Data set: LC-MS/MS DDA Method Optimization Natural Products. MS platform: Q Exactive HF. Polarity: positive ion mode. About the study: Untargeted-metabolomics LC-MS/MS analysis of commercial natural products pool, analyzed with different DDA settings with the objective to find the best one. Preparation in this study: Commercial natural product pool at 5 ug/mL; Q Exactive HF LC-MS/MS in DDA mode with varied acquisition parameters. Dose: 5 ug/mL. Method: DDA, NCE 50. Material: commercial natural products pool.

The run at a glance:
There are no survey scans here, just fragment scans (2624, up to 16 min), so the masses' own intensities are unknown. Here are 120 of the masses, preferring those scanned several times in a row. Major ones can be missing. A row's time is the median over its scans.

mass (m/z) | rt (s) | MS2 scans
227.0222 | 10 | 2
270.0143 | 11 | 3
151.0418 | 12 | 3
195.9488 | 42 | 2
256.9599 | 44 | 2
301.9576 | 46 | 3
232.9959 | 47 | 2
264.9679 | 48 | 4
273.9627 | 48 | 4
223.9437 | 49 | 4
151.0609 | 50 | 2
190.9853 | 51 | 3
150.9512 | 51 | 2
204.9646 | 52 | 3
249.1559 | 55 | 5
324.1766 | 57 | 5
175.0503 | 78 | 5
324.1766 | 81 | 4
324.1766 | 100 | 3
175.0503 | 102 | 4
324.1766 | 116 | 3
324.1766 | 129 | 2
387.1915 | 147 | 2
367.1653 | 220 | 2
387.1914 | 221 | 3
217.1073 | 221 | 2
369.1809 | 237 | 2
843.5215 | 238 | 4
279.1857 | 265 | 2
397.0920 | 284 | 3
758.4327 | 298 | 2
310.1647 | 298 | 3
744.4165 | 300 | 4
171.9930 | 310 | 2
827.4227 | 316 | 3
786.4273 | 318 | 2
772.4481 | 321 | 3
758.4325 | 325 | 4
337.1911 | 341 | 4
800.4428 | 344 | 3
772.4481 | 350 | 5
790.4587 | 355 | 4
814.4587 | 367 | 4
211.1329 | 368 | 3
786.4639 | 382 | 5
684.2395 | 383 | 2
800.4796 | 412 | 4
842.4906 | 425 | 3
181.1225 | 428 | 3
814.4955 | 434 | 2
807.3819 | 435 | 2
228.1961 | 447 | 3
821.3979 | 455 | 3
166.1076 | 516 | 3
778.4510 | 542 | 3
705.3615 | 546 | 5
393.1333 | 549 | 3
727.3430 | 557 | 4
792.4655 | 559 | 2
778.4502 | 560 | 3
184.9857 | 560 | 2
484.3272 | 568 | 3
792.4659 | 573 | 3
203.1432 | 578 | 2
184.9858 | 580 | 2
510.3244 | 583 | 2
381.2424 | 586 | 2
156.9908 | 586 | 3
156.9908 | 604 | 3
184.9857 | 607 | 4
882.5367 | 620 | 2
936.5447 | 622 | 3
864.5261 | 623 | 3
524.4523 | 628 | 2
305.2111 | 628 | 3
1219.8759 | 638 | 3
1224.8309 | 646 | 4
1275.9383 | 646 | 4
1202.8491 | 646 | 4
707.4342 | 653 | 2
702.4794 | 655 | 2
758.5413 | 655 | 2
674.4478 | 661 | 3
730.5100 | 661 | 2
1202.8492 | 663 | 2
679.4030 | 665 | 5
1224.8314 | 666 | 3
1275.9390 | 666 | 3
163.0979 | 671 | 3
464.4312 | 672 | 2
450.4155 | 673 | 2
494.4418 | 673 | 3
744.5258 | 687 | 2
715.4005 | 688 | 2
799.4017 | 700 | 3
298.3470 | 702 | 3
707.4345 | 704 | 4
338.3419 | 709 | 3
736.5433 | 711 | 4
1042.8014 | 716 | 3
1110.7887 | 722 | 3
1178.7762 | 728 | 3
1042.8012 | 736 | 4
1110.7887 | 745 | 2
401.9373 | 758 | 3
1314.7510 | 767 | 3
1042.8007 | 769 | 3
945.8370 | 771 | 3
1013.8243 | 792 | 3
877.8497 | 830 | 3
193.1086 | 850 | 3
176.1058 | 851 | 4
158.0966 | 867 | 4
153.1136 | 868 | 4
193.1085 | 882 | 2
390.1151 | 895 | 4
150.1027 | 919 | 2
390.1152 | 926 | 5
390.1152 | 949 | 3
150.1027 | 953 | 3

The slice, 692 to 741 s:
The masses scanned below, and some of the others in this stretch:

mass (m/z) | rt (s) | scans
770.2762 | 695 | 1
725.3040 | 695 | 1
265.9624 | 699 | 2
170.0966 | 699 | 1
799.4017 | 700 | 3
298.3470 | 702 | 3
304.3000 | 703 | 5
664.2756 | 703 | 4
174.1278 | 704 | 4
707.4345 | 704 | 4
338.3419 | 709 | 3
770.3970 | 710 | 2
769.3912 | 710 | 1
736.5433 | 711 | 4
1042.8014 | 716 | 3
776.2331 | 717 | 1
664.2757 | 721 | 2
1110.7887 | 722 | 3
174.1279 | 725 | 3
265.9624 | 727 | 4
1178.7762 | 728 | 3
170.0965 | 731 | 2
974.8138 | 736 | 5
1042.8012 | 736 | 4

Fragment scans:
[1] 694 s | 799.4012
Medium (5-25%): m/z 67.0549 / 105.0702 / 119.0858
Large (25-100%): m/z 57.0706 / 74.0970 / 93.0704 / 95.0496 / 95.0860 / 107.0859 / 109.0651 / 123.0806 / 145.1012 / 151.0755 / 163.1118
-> Ion formula probably C42H59N2O13+. (p = 0.61).
Peaks: 57.0706 = C4H9+; 67.0549 = C5H7+; 74.0970 = C4H12N+; 93.0704 = C7H9+; 95.0496 = C6H7O+; 95.0860 = C7H11+; 105.0702 = C8H9+; 107.0859 = C8H11+; 109.0651 = C7H9O+; 119.0858 = C9H11+; 123.0806 = C8H11O+; 145.1012 = C11H13+; 151.0755 = C9H11O2+; 163.1118 = C11H15O+

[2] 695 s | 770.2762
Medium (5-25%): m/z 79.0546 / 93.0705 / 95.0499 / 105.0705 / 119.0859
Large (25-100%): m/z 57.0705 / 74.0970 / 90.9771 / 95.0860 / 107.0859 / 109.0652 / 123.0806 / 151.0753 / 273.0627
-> Fragments with one fitting formula: 123.0806 C8H11O+, 119.0859 C9H11+, 109.0652 C7H9O+, 107.0859 C8H11+, 105.0705 C8H9+, 95.0860 C7H11+, 93.0705 C7H9+, 79.0546 C6H7+, 74.0970 C4H12N+, 57.0705 C4H9+. No formula scored well. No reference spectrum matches.

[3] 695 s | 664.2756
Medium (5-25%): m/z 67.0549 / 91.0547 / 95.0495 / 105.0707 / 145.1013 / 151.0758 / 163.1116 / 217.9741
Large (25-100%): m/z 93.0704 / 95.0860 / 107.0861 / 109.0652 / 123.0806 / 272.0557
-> Composition C36H42NO11+; not identified further. (p = 0.93).
Peaks: 67.0549 = C5H7+; 91.0547 = C7H7+; 93.0704 = C7H9+; 95.0495 = C6H7O+; 95.0860 = C7H11+; 105.0707 = C8H9+; 107.0861 = C8H11+; 109.0652 = C7H9O+; 123.0806 = C8H11O+; 145.1013 = C11H13+; 151.0758 = C9H11O2+; 163.1116 = C11H15O+; 272.0557 = C14H10NO5+

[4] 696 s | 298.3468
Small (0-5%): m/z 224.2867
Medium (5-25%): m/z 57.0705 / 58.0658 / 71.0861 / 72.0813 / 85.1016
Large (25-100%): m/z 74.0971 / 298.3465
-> Composition C20H44N+; not identified further. (p = 1.00). Likely class: Organonitrogen compounds.
Peaks: 57.0705 = C4H9+; 58.0658 = C3H8N+; 71.0861 = C5H11+; 72.0813 = C4H10N+; 74.0971 = C4H12N+; 85.1016 = C6H13+; 298.3465 = C20H44N+ (precursor)

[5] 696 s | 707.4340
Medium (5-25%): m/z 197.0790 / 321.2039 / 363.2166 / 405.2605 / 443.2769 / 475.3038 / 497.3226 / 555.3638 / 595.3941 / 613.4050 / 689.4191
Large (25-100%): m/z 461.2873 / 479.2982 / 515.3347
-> Ion C37H64NaO11+, likely [M+Na]+ of C37H64O11; structure open. (p = 0.98). Likely class: Fatty Acyls.
Chance of each structure for C37H64O11 [M+Na]+: CCC1(C2OC(C3OC(O)(CO)C(C)CC3C)CC2C)CCC(C2(C)CCC3(CC(O)C(C)C(C(C)C(OC)C(C)C(=O)OC)O3)O2)O1 0.06; CCC(C(=O)O)C(OC)C(C)C1OC2(CCC(C)(C3CCC(CC)(C4OC(C5OC(O)(CO)C(C)CC5C)CC4C)O3)O2)CC(O)C1C 0.05; CCC1(C2OC(C3OC(O)(CO)C(C)CC3C)CC2C)CCC(C2(C)CCC3(CC(O)C(C)C(C(C)C(CCCC(=O)O)OC)O3)O2)O1 0.03; none of these 0.86
Peaks: 197.0790 = C8H14NaO4+; 321.2039 = C17H30NaO4+; 363.2166 = C21H31O5+; 443.2769 = C25H40NaO5+; 461.2873 = C25H42NaO6+; 475.3038 = C26H44NaO6+; 479.2982 = C25H44NaO7+; 515.3347 = C29H48NaO6+

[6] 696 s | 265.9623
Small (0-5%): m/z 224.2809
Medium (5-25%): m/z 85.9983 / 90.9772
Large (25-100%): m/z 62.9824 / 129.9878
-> Likely inorganic or metal-containing ion. (p = 0.80)

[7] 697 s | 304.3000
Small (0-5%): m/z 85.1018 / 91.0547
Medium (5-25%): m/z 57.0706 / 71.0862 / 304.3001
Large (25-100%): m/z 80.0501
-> Composition C21H38N+; not identified further. (p = 1.00).
Peaks: 57.0706 = C4H9+; 71.0862 = C5H11+; 80.0501 = C5H6N+; 91.0547 = C7H7+; 304.3001 = C21H38N+ (precursor)

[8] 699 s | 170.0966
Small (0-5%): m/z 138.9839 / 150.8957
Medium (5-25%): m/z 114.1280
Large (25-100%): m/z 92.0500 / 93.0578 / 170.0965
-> Composition C12H12N+; not identified further. (p = 1.00). Likely class: Benzene and substituted derivatives.
Peaks: 92.0500 = C6H6N+; 93.0578 = C6H7N+•; 170.0965 = C12H12N+ (precursor)

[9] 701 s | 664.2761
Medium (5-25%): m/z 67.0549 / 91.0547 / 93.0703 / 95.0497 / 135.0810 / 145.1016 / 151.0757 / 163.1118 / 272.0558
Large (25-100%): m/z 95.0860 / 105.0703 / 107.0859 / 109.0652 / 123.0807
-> Composition C36H42NO11+; not identified further. (p = 0.93).
Peaks: 67.0549 = C5H7+; 91.0547 = C7H7+; 93.0703 = C7H9+; 95.0497 = C6H7O+; 95.0860 = C7H11+; 105.0703 = C8H9+; 107.0859 = C8H11+; 109.0652 = C7H9O+; 123.0807 = C8H11O+; 135.0810 = C9H11O+; 145.1016 = C11H13+; 151.0757 = C9H11O2+; 163.1118 = C11H15O+; 272.0558 = C14H10NO5+

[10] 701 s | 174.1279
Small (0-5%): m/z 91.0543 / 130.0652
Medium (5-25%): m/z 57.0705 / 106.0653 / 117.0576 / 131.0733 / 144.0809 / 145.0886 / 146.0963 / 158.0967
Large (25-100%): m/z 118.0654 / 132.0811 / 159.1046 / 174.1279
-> C12H15N, seen as [M+H]+. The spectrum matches 2,2,4-Trimethyl-1,2-dihydroquinoline, CC1=CC(C)(C)Nc2ccccc21 (MSI level 2). No standard was run, so an isomer is possible. (Quinolines and derivatives).
Peaks: 57.0705 = C4H9+; 91.0543 = C7H7+; 106.0653 = C7H8N+; 118.0654 = C8H8N+; 130.0652 = C9H8N+; 131.0733 = C9H9N+•; 132.0811 = C9H10N+; 144.0809 = C10H10N+; 145.0886 = C10H11N+•; 146.0963 = C10H12N+; 158.0967 = C11H12N+; 159.1046 = C11H13N+•; 174.1279 = C12H16N+ (precursor)

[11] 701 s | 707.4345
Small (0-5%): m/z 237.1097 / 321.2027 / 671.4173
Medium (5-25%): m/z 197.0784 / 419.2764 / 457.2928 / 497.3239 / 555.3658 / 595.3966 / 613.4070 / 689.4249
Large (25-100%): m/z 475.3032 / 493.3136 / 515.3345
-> Ion C37H64NaO11+, likely [M+Na]+ of C37H64O11; structure open. (p = 0.94). Likely class: Fatty Acyls.
Chance of each structure for C37H64O11 [M+Na]+: CCC1(C2CCC(CC)(C3OC(C4OC(O)(CO)C(C)CC4C)CC3C)O2)CCC2(CC(O)C(C)C(C(C)C(OC)C(C)C(=O)O)O2)O1 0.13; CCC(C(=O)O)C(OC)C(C)C1OC2(CCC(C)(C3CCC(CC)(C4OC(C5OC(O)(CO)C(C)CC5C)CC4C)O3)O2)CC(O)C1C 0.08; CCC1(C2OC(C3OC(O)(CO)C(C)CC3C)CC2C)CCC(C2(C)CCC3(CC(OC)C(C)C(C(C)C(OC)C(C)C(=O)O)O3)O2)O1 0.04; none of these 0.75
Peaks: 197.0784 = C8H14NaO4+; 237.1097 = C11H18NaO4+; 419.2764 = C23H40NaO5+; 457.2928 = C26H42NaO5+; 475.3032 = C26H44NaO6+; 493.3136 = C26H46NaO7+; 497.3239 = C29H46NaO5+; 515.3345 = C29H48NaO6+; 555.3658 = C32H52NaO6+; 613.4070 = C35H58NaO7+; 689.4249 = C37H62NaO10+

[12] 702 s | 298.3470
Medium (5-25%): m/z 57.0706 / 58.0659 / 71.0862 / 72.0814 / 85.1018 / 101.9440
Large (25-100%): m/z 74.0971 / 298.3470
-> Composition C20H44N+; not identified further. (p = 1.00). Likely class: Organonitrogen compounds.
Peaks: 57.0706 = C4H9+; 58.0659 = C3H8N+; 71.0862 = C5H11+; 72.0814 = C4H10N+; 74.0971 = C4H12N+; 85.1018 = C6H13+; 298.3470 = C20H44N+ (precursor)

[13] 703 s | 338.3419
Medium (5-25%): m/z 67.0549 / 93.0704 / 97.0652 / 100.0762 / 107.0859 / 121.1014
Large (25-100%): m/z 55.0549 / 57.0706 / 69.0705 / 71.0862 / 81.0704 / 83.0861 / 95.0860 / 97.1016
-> Probably FA 22:1 amide, C22H43NO, as [M+H]+. (p = 0.83).
Peaks: 55.0549 = C4H7+; 57.0706 = C4H9+; 67.0549 = C5H7+; 69.0705 = C5H9+; 71.0862 = C5H11+; 81.0704 = C6H9+; 83.0861 = C6H11+; 93.0704 = C7H9+; 95.0860 = C7H11+; 97.0652 = C6H9O+; 97.1016 = C7H13+; 100.0762 = C5H10NO+; 107.0859 = C8H11+; 121.1014 = C9H13+

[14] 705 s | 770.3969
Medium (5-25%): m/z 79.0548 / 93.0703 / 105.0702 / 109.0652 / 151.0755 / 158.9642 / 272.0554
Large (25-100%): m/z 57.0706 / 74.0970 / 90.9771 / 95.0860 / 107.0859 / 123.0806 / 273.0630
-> Fragments with one fitting formula: 123.0806 C8H11O+, 109.0652 C7H9O+, 107.0859 C8H11+, 105.0702 C8H9+, 95.0860 C7H11+, 93.0703 C7H9+, 79.0548 C6H7+, 74.0970 C4H12N+. No formula scored well. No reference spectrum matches.

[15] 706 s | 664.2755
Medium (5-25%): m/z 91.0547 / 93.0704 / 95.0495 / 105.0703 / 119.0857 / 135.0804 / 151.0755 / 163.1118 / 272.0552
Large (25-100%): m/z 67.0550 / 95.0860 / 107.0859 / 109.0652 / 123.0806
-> Composition C36H42NO11+; not identified further. (p = 0.93).
Peaks: 67.0550 = C5H7+; 91.0547 = C7H7+; 93.0704 = C7H9+; 95.0495 = C6H7O+; 95.0860 = C7H11+; 105.0703 = C8H9+; 107.0859 = C8H11+; 109.0652 = C7H9O+; 119.0857 = C9H11+; 123.0806 = C8H11O+; 135.0804 = C9H11O+; 151.0755 = C9H11O2+; 163.1118 = C11H15O+; 272.0552 = C14H10NO5+

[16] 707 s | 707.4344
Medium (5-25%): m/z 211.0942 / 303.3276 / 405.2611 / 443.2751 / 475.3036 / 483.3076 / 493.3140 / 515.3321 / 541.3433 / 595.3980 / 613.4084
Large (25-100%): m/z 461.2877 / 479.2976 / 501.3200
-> Ion C37H64NaO11+, likely [M+Na]+ of C37H64O11; structure open. (p = 0.98). Likely class: Fatty Acyls.
Chance of each structure for C37H64O11 [M+Na]+: CCC1(C2OC(C3OC(O)(CO)C(C)CC3C)CC2C)CCC(C2(C)CCC3(CC(O)C(C)C(C(C)C(OC)C(C)C(=O)OC)O3)O2)O1 0.06; CCC(C(=O)O)C(OC)C(C)C1OC2(CCC(C)(C3CCC(CC)(C4OC(C5OC(O)(CO)C(C)CC5C)CC4C)O3)O2)CC(O)C1C 0.05; CCC1(C2OC(C3OC(O)(CO)C(C)CC3C)CC2C)CCC(C2(C)CCC3(CC(O)C(C)C(C(C)C(CCCC(=O)O)OC)O3)O2)O1 0.03; none of these 0.86
Peaks: 211.0942 = C9H16NaO4+; 405.2611 = C22H38NaO5+; 461.2877 = C25H42NaO6+; 475.3036 = C26H44NaO6+; 479.2976 = C25H44NaO7+; 493.3140 = C26H46NaO7+; 501.3200 = C28H46NaO6+; 613.4084 = C35H58NaO7+

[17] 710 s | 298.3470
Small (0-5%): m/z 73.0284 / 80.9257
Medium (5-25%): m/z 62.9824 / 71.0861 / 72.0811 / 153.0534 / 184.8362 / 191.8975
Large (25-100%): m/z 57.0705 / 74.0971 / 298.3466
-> Composition C20H44N+; not identified further. (p = 1.00). Likely class: Organonitrogen compounds.
Peaks: 57.0705 = C4H9+; 71.0861 = C5H11+; 72.0811 = C4H10N+; 74.0971 = C4H12N+; 298.3466 = C20H44N+ (precursor)

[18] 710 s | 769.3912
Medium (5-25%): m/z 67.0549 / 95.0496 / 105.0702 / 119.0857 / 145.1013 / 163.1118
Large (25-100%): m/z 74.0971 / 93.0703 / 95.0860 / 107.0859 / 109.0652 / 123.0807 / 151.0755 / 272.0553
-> Ion C41H57N2O12+, likely [M+H]+ of C41H56N2O12; structure open. (p = 0.84).
Chance of each structure for C41H56N2O12 [M+H]+: CCN(CC)C(=O)COc1cc2c(O)c3c(O)c(C)c4c(c13)C(=O)C(C)(OC=CC(OC)C(C)C(O)C(C)C(O)C(C)C(O)C(C)C=CC=C(C)C(=O)N2)O4 0.29; CCCNCc1c2c(O)c3c(O)c(C)c4c(c3c1O)C(=O)C(C)(OC=CC(OC)C(C)C(OC(C)=O)C(C)C(O)C(C)C(O)C(C)C=CC=C(C)C(=O)N2)O4 0.07; none of these 0.64
Peaks: 67.0549 = C5H7+; 74.0971 = C4H12N+; 93.0703 = C7H9+; 95.0496 = C6H7O+; 95.0860 = C7H11+; 105.0702 = C8H9+; 107.0859 = C8H11+; 109.0652 = C7H9O+; 119.0857 = C9H11+; 123.0807 = C8H11O+; 145.1013 = C11H13+; 151.0755 = C9H11O2+; 163.1118 = C11H15O+; 272.0553 = C14H10NO5+

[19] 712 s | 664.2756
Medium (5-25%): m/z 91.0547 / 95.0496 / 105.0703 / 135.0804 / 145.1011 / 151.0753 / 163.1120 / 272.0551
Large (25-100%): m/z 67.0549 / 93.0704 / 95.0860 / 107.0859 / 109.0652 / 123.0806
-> Composition C36H42NO11+; not identified further. (p = 0.93).
Peaks: 67.0549 = C5H7+; 91.0547 = C7H7+; 93.0704 = C7H9+; 95.0496 = C6H7O+; 95.0860 = C7H11+; 105.0703 = C8H9+; 107.0859 = C8H11+; 109.0652 = C7H9O+; 123.0806 = C8H11O+; 135.0804 = C9H11O+; 145.1011 = C11H13+; 151.0753 = C9H11O2+; 163.1120 = C11H15O+; 272.0551 = C14H10NO5+

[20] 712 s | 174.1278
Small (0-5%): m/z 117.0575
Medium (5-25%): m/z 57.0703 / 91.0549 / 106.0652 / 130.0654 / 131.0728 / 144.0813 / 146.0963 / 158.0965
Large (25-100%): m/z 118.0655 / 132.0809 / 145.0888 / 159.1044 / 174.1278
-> [M+H]+, C12H15N, CC1=CC(C)(C)Nc2ccccc21, 2,2,4-Trimethyl-1,2-dihydroquinoline [level 2]. Compound class: Quinolines and derivatives.
Peaks: 57.0703 = C4H9+; 91.0549 = C7H7+; 106.0652 = C7H8N+; 118.0655 = C8H8N+; 130.0654 = C9H8N+; 131.0728 = C9H9N+•; 132.0809 = C9H10N+; 144.0813 = C10H10N+; 145.0888 = C10H11N+•; 146.0963 = C10H12N+; 158.0965 = C11H12N+; 159.1044 = C11H13N+•; 174.1278 = C12H16N+ (precursor)

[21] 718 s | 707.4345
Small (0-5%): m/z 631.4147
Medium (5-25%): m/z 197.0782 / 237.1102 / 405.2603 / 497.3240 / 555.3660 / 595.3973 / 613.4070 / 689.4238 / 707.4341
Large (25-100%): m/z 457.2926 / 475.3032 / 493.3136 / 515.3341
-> Ion C37H64NaO11+, likely [M+Na]+ of C37H64O11; structure open. (p = 0.94). Likely class: Fatty Acyls.
Chance of each structure for C37H64O11 [M+Na]+: CCC1(C2CCC(CC)(C3OC(C4OC(O)(CO)C(C)CC4C)CC3C)O2)CCC2(CC(O)C(C)C(C(C)C(OC)C(C)C(=O)O)O2)O1 0.13; CCC(C(=O)O)C(OC)C(C)C1OC2(CCC(C)(C3CCC(CC)(C4OC(C5OC(O)(CO)C(C)CC5C)CC4C)O3)O2)CC(O)C1C 0.08; CCC1(C2OC(C3OC(O)(CO)C(C)CC3C)CC2C)CCC(C2(C)CCC3(CC(OC)C(C)C(C(C)C(OC)C(C)C(=O)O)O3)O2)O1 0.04; none of these 0.75
Peaks: 197.0782 = C8H14NaO4+; 237.1102 = C11H18NaO4+; 457.2926 = C26H42NaO5+; 475.3032 = C26H44NaO6+; 493.3136 = C26H46NaO7+; 497.3240 = C29H46NaO5+; 515.3341 = C29H48NaO6+; 555.3660 = C32H52NaO6+; 613.4070 = C35H58NaO7+; 689.4238 = C37H62NaO10+; 707.4341 = C37H64NaO11+ (precursor)

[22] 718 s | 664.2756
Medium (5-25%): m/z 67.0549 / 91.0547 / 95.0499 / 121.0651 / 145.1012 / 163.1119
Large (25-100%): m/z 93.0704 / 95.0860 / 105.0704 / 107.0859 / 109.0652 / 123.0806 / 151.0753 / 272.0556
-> Composition C36H42NO11+; not identified further. (p = 0.93).
Peaks: 67.0549 = C5H7+; 91.0547 = C7H7+; 93.0704 = C7H9+; 95.0499 = C6H7O+; 95.0860 = C7H11+; 105.0704 = C8H9+; 107.0859 = C8H11+; 109.0652 = C7H9O+; 121.0651 = C8H9O+; 123.0806 = C8H11O+; 145.1012 = C11H13+; 151.0753 = C9H11O2+; 163.1119 = C11H15O+; 272.0556 = C14H10NO5+

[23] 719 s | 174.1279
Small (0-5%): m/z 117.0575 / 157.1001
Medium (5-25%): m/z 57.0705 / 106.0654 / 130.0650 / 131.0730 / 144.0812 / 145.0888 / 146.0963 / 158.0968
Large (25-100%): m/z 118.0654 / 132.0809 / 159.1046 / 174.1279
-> Neutral formula C12H15N ([M+H]+); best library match 2,2,4-Trimethyl-1,2-dihydroquinoline, SMILES CC1=CC(C)(C)Nc2ccccc21. No standard was run, so an isomer is possible. (Organoheterocyclic compounds > Quinolines and derivatives).
Peaks: 57.0705 = C4H9+; 106.0654 = C7H8N+; 118.0654 = C8H8N+; 130.0650 = C9H8N+; 132.0809 = C9H10N+; 144.0812 = C10H10N+; 145.0888 = C10H11N+•; 146.0963 = C10H12N+; 158.0968 = C11H12N+; 159.1046 = C11H13N+•; 174.1279 = C12H16N+ (precursor)

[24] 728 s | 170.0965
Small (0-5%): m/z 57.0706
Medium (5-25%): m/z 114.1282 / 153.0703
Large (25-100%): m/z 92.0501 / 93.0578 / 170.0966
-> Composition C12H12N+; not identified further. (p = 1.00). Likely class: Benzene and substituted derivatives.
Peaks: 92.0501 = C6H6N+; 93.0578 = C6H7N+•; 153.0703 = C12H9+; 170.0966 = C12H12N+ (precursor)

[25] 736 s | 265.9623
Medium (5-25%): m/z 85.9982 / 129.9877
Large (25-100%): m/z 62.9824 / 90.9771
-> Likely inorganic or metal-containing ion. (p = 0.80)

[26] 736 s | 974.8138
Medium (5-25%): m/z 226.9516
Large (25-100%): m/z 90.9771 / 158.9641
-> Likely salt cluster ion. (p = 0.79)

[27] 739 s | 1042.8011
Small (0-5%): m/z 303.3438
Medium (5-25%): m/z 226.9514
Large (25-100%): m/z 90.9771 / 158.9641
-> Likely salt cluster ion. (p = 0.90)

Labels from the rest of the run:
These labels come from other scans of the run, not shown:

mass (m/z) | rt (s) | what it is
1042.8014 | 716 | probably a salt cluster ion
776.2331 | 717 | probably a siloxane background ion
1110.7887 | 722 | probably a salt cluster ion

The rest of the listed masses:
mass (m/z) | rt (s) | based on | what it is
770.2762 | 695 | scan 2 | unknown
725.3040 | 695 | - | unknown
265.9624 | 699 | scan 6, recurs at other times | probably an inorganic or metal-containing ion (perhaps background, or a peak's tail)
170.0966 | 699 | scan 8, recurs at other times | C12H12N+ (perhaps background, or a peak's tail)
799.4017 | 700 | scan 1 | tentatively C42H59N2O13+
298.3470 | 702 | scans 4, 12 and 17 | C20H44N+
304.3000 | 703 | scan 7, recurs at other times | C21H38N+ (perhaps background, or a peak's tail)
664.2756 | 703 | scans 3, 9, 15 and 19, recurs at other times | C36H42NO11+ (perhaps background, or a peak's tail)
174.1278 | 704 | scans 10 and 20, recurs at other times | putatively 2,2,4-Trimethyl-1,2-dihydroquinoline, C12H15N [M+H]+, usually a lab contaminant (perhaps background, or a peak's tail)
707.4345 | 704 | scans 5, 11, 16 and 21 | probably C37H64O11 [M+Na]+
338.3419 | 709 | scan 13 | likely FA 22:1 amide, C22H43NO [M+H]+, usually a lab contaminant
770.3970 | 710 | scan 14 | unknown
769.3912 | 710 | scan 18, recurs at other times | probably C41H56N2O12 [M+H]+ (perhaps background, or a peak's tail)
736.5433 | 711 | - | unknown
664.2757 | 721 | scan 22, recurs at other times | C36H42NO11+ (perhaps background, or a peak's tail)
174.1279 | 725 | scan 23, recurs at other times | putatively 2,2,4-Trimethyl-1,2-dihydroquinoline, C12H15N [M+H]+, usually a lab contaminant (perhaps background, or a peak's tail)
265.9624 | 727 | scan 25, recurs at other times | probably an inorganic or metal-containing ion (perhaps background, or a peak's tail)
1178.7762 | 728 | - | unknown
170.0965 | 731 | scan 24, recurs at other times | C12H12N+ (perhaps background, or a peak's tail)
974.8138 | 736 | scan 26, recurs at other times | probably a salt cluster ion (perhaps background, or a peak's tail)
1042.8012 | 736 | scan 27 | probably a salt cluster ion